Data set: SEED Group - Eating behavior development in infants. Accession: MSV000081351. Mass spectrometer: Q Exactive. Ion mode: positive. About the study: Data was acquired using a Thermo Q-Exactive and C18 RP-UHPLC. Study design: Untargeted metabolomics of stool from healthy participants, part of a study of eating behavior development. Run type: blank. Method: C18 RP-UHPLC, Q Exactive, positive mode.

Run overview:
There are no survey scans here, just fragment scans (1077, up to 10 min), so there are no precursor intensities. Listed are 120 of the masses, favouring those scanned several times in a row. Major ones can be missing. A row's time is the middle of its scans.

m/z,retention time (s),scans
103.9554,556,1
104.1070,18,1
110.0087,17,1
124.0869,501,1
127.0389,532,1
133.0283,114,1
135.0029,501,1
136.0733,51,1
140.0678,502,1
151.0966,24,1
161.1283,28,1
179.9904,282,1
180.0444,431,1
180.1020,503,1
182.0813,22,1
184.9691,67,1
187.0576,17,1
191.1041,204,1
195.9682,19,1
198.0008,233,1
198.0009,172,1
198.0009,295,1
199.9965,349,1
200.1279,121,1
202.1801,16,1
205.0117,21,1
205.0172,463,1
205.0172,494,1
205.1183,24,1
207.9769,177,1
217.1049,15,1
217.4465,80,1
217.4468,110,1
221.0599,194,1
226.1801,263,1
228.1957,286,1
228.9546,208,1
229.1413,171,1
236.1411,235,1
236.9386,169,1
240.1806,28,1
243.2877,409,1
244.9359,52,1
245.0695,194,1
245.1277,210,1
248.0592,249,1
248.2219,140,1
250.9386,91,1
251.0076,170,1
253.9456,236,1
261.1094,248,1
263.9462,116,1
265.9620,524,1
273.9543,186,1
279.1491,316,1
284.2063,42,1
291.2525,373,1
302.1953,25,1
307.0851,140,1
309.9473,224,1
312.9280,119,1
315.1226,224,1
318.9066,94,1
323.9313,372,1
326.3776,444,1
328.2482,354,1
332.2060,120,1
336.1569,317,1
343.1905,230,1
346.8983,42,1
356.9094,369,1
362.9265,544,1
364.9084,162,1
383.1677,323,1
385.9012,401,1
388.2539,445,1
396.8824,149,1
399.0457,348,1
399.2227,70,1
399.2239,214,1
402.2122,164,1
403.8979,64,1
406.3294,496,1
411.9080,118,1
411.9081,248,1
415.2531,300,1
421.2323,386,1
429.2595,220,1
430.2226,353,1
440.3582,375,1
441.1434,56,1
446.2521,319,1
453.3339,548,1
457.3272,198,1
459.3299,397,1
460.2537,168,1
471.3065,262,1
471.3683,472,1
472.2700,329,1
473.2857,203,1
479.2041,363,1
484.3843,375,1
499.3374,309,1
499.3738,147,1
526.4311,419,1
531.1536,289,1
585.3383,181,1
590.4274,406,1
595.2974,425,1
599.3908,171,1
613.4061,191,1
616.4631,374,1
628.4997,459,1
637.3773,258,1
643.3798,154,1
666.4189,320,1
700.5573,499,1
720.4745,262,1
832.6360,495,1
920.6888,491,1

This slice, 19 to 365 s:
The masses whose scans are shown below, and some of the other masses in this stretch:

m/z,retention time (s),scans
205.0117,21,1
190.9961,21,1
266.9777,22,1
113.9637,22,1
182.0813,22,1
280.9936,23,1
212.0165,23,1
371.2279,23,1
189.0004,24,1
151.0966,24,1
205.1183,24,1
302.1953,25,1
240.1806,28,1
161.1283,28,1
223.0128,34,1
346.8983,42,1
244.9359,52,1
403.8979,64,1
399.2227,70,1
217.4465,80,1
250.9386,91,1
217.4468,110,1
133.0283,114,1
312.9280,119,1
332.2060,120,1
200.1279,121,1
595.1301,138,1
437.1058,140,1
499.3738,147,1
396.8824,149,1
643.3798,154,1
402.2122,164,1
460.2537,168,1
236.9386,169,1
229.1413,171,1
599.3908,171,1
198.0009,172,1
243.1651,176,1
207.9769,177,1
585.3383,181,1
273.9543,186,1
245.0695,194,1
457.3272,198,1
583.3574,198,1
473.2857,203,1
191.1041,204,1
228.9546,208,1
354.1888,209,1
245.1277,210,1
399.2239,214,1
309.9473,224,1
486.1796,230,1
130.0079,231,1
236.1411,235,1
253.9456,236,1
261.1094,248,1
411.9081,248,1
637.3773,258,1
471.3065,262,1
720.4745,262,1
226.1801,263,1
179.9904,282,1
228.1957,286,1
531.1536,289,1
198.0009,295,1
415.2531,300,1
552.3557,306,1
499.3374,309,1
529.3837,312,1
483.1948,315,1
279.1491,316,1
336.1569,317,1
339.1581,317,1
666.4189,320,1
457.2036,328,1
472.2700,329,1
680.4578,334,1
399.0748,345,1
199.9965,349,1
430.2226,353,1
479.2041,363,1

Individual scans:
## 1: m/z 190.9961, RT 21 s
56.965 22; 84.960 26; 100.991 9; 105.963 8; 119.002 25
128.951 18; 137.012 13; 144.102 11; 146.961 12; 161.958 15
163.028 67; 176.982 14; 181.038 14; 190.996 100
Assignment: Likely inorganic or metal-containing ion.

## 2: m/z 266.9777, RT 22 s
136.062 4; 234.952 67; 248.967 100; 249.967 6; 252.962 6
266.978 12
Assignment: Likely inorganic or metal-containing ion.

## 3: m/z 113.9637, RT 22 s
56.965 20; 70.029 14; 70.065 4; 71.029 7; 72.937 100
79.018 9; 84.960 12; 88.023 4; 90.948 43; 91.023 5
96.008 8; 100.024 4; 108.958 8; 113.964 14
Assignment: Likely iron adduct ion: FeC2H4NO+.

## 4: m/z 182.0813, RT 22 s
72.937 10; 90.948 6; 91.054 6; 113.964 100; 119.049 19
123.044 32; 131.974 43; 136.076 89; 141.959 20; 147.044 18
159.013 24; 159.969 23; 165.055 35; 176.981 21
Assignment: Ion formula C9H12NO3+; adduct and structure open. Some main peaks are unassigned, so the spectrum may be mixed.

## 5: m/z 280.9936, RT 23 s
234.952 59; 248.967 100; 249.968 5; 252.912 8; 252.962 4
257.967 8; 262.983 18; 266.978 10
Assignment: Likely inorganic or metal-containing ion.

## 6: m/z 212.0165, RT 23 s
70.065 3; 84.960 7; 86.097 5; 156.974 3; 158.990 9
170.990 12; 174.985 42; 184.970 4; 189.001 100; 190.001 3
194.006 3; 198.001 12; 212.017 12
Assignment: Likely calcium adduct ion: CaC6H10N3OS+.

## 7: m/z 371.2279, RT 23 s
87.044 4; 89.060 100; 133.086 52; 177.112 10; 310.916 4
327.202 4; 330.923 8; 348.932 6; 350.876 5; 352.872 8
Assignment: [M+H]+ of C16H34O9, probably Octaethylene glycol, OCCOCCOCCOCCOCCOCCOCCOCCO. Class: Organooxygen compounds.
Candidates for C16H34O9 [M+H]+, with the chance of each: Octaethylene glycol, OCCOCCOCCOCCOCCOCCOCCOCCO (0.89) | other (0.11)
Annotated peaks: 87.044: C4H7O2+ | 89.060: C4H9O2+ (piece *CCOCCO) | 133.086: C6H13O3+ (piece *CCOCCOCCO) | 177.112: C8H17O4+ (piece *CCOCCOCCOCCO) | 327.202: C14H31O8+ (loss of C2H4O)

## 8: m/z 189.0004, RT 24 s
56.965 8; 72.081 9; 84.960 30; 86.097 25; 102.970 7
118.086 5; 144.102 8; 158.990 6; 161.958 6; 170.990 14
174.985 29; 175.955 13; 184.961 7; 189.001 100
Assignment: Likely calcium adduct ion: CaC4H9N2O2S+.

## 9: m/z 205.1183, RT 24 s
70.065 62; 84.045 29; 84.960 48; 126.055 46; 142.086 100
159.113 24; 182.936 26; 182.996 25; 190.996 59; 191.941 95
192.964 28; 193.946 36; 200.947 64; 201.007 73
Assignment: Ion formula C8H17N2O4+; adduct and structure open. Some main peaks are unassigned, so the spectrum may be mixed.

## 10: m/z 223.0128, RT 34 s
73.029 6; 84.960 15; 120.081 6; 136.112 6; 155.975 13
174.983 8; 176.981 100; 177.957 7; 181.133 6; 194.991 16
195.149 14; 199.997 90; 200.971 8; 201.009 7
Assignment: By mass alone: 73.029 C3H5O2+.

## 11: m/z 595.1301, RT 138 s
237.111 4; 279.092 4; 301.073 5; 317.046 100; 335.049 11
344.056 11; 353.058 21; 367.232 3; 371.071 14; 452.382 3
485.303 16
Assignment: Formula candidates: C23H29N2NaO13P+ 0.09.

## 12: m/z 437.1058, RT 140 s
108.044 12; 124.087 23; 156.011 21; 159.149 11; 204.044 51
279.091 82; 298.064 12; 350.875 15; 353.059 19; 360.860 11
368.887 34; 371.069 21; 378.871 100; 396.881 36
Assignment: By mass alone: 159.149 C8H19N2O+, 124.087 C6H10N3+, 108.044 C6H6NO+.

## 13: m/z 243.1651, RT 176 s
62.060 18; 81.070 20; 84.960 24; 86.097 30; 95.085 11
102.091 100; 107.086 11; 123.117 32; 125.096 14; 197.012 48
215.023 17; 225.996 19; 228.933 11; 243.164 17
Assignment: By mass alone: 86.097 C5H12N+, 62.060 C2H8NO+. Possible markers: 86.097 (leucine or isoleucine immonium).

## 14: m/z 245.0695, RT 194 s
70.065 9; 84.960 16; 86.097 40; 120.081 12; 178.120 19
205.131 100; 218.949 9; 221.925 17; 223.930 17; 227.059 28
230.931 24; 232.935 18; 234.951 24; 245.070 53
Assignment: Precursor loses H2O to 227.059. By mass alone: 120.081 C8H10N+, 86.097 C5H12N+, 70.065 C4H8N+. Possible markers: 86.097 (leucine or isoleucine immonium).

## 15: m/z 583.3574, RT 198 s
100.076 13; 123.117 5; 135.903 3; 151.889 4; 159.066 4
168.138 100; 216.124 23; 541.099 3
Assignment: By mass alone: 168.138 C10H18NO+, 123.117 C9H15+, 100.076 C5H10NO+.

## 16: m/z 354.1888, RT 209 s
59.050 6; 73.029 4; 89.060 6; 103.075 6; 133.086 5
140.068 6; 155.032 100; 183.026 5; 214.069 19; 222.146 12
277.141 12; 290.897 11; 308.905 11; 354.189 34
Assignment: Tentative composition C16H29NNaO6+. Another ion of the same compound would help confirm this.
Annotated peaks: 59.050: C3H7O+ | 73.029: C3H5O2+ | 89.060: C4H9O2+ | 103.075: C5H11O2+ | 133.086: C6H13O3+ | 140.068: C5H11NNaO2+ | 155.032: C5H8NaO4+ | 183.026: C6H8NaO5+ | 214.069: C7H13NNaO5+ | 222.146: C11H21NNaO2+ | 277.141: C14H22NaO4+ (loss of C2H7NO2) | 354.189: precursor

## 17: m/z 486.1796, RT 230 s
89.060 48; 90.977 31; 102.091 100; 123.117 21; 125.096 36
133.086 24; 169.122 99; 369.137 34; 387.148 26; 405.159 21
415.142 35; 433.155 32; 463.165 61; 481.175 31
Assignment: By mass alone: 169.122 C10H17O2+, 133.086 C6H13O3+, 125.096 C8H13O+, 123.117 C9H15+, 102.091 C5H12NO+, 89.060 C4H9O2+. Possible markers: 133.086 (polyethylene glycol unit), 89.060 (polyethylene glycol unit).

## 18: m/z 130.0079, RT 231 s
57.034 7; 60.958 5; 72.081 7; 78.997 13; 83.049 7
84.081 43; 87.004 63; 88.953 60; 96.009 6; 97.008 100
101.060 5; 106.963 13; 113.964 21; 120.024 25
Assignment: By mass alone: 57.034 C3H5O+.

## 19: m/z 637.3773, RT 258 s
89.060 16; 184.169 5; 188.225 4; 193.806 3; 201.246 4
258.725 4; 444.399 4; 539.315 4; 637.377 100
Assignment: Ion formula C29H58NaO13+; adduct and structure open. Another ion of the same compound would help confirm this.

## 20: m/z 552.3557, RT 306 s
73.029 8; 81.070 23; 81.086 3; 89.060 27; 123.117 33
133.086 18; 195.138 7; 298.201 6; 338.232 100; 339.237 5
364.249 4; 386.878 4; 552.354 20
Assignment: By mass alone: 133.086 C6H13O3+, 123.117 C9H15+, 89.060 C4H9O2+, 81.070 C6H9+, 73.029 C3H5O2+. Possible markers: 133.086 (polyethylene glycol unit), 89.060 (polyethylene glycol unit).

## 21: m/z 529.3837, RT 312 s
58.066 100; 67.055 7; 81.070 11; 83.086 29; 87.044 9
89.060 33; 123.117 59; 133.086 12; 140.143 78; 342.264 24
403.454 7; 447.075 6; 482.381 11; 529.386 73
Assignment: C28H53N2O7+; most likely C28H52N2O7 as [M+H]+. No structure assigned.
Annotated peaks: 58.066: C3H8N+ | 67.055: C5H7+ | 81.070: C6H9+ | 83.086: C6H11+ | 87.044: C4H7O2+ | 123.117: C9H15+ | 140.143: C9H18N+ | 342.264: C19H36NO4+ | 529.386: precursor

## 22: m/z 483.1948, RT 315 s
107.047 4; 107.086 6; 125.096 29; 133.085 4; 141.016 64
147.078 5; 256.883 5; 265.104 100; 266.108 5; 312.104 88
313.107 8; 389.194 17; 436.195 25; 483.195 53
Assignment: By mass alone: 125.096 C8H13O+, 107.086 C8H11+. Formula candidates: C20H32N2NaO10+ 0.44.

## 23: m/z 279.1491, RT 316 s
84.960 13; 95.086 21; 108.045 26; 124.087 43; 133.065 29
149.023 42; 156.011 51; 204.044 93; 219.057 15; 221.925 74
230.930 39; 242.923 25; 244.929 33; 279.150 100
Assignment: By mass alone: 108.045 C6H6NO+, 95.086 C7H11+.

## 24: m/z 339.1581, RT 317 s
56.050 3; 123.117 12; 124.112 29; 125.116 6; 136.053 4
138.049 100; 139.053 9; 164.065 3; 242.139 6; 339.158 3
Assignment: Tentative composition C19H24NaO4+. Another ion of the same compound would help confirm this. Some main peaks are unassigned, so the spectrum may be mixed.

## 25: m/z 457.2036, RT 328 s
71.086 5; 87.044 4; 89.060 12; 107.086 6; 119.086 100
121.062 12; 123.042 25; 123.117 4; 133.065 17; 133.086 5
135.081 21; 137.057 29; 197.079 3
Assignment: By mass alone: 135.081 C9H11O+, 119.086 C9H11+, 107.086 C8H11+, 89.060 C4H9O2+, 71.086 C5H11+. Formula candidates: C20H34NaO10+ 0.10.

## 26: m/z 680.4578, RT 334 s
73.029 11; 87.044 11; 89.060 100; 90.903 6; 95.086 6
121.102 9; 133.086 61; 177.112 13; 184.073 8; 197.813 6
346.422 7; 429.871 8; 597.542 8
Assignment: Formula candidates: C34H66NO12+ 0.57. If right, neutral C34H62O12, [M+NH4]+. Assuming C34H66NO12+: fragments: 177.112 C8H17O4+, 133.086 C6H13O3+, 121.102 C9H13+, 95.086 C7H11+, 89.060 C4H9O2+, 87.044 C4H7O2+, 73.029 C3H5O2+.

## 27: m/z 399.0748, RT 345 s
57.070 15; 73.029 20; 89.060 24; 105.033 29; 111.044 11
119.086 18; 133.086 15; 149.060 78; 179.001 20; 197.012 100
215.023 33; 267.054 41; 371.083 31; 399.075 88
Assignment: Formula candidates: C17H19O9S+ 0.80. If right, neutral C17H18O9S, [M+H]+. Assuming C17H19O9S+: fragment formulas: 267.054 C9H15O7S+, 215.023 C5H11O7S+, 197.012 C5H9O6S+, 179.001 C5H7O5S+, 149.060 C9H9O2+, 133.086 C6H13O3+, 119.086 C9H11+, 111.044 C6H7O2+, 105.033 C7H5O+, 89.060 C4H9O2+, 73.029 C3H5O2+, 57.070 C4H9+.

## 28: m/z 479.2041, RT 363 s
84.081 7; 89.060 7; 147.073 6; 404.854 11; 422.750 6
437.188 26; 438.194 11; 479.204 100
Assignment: By mass alone: 89.060 C4H9O2+, 84.081 C5H10N+. Possible markers: 89.060 (polyethylene glycol unit), 84.081 (lysine or pipecolate immonium).

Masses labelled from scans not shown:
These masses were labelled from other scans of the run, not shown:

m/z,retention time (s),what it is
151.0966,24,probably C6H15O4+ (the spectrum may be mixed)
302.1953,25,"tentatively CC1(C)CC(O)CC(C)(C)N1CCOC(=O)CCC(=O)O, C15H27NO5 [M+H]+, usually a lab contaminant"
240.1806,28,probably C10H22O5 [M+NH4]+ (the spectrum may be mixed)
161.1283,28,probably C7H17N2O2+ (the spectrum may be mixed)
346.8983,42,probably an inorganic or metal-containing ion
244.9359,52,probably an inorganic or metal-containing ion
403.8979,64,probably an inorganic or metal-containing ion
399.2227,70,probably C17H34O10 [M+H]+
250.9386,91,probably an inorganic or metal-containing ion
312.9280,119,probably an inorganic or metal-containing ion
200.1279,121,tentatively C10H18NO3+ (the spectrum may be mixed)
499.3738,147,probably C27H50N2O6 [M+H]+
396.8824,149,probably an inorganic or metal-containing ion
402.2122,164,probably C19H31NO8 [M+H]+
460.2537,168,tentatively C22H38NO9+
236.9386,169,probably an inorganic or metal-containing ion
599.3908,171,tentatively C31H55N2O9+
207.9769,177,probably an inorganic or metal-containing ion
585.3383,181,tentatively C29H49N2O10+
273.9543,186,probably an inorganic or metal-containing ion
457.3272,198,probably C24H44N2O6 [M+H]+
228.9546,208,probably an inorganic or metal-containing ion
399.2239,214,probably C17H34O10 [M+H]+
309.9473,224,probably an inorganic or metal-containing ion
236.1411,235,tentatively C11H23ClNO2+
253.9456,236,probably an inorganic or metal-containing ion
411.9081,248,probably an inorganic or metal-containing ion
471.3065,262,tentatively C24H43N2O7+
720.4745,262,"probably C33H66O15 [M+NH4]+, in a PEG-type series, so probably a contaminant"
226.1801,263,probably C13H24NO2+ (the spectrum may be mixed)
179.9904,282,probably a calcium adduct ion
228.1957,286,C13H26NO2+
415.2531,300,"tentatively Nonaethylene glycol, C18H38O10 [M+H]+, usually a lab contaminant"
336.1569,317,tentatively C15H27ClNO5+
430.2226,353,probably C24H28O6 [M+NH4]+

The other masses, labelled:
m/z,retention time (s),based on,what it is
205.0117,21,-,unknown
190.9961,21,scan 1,probably an inorganic or metal-containing ion
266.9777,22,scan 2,probably an inorganic or metal-containing ion
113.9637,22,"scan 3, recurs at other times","probably an iron adduct ion (perhaps background, or a peak's tail)"
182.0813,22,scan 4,probably C9H12NO3+ (the spectrum may be mixed)
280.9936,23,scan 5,probably an inorganic or metal-containing ion
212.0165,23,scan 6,probably a calcium adduct ion
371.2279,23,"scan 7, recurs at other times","likely Octaethylene glycol, C16H34O9 [M+H]+, usually a lab contaminant (perhaps background, or a peak's tail)"
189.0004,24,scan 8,probably a calcium adduct ion
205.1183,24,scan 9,probably C8H17N2O4+ (the spectrum may be mixed)
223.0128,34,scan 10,unknown
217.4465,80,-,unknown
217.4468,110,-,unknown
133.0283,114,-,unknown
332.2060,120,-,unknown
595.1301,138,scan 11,unknown
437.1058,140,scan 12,unknown
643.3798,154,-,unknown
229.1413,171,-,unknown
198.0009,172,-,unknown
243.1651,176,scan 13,unknown
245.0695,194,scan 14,unknown
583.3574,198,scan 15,unknown
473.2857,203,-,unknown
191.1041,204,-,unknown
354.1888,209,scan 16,tentatively C16H29NNaO6+
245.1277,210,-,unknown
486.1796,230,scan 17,unknown
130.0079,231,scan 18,unknown
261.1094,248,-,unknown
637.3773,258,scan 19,probably C29H58NaO13+
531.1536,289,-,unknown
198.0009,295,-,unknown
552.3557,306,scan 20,unknown
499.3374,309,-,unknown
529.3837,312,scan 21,probably C28H52N2O7 [M+H]+
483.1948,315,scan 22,unknown
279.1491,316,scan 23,unknown
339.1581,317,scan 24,tentatively C19H24NaO4+ (the spectrum may be mixed)
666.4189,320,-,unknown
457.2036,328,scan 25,unknown
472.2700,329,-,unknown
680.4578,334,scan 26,unknown
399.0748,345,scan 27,unknown
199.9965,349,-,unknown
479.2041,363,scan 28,unknown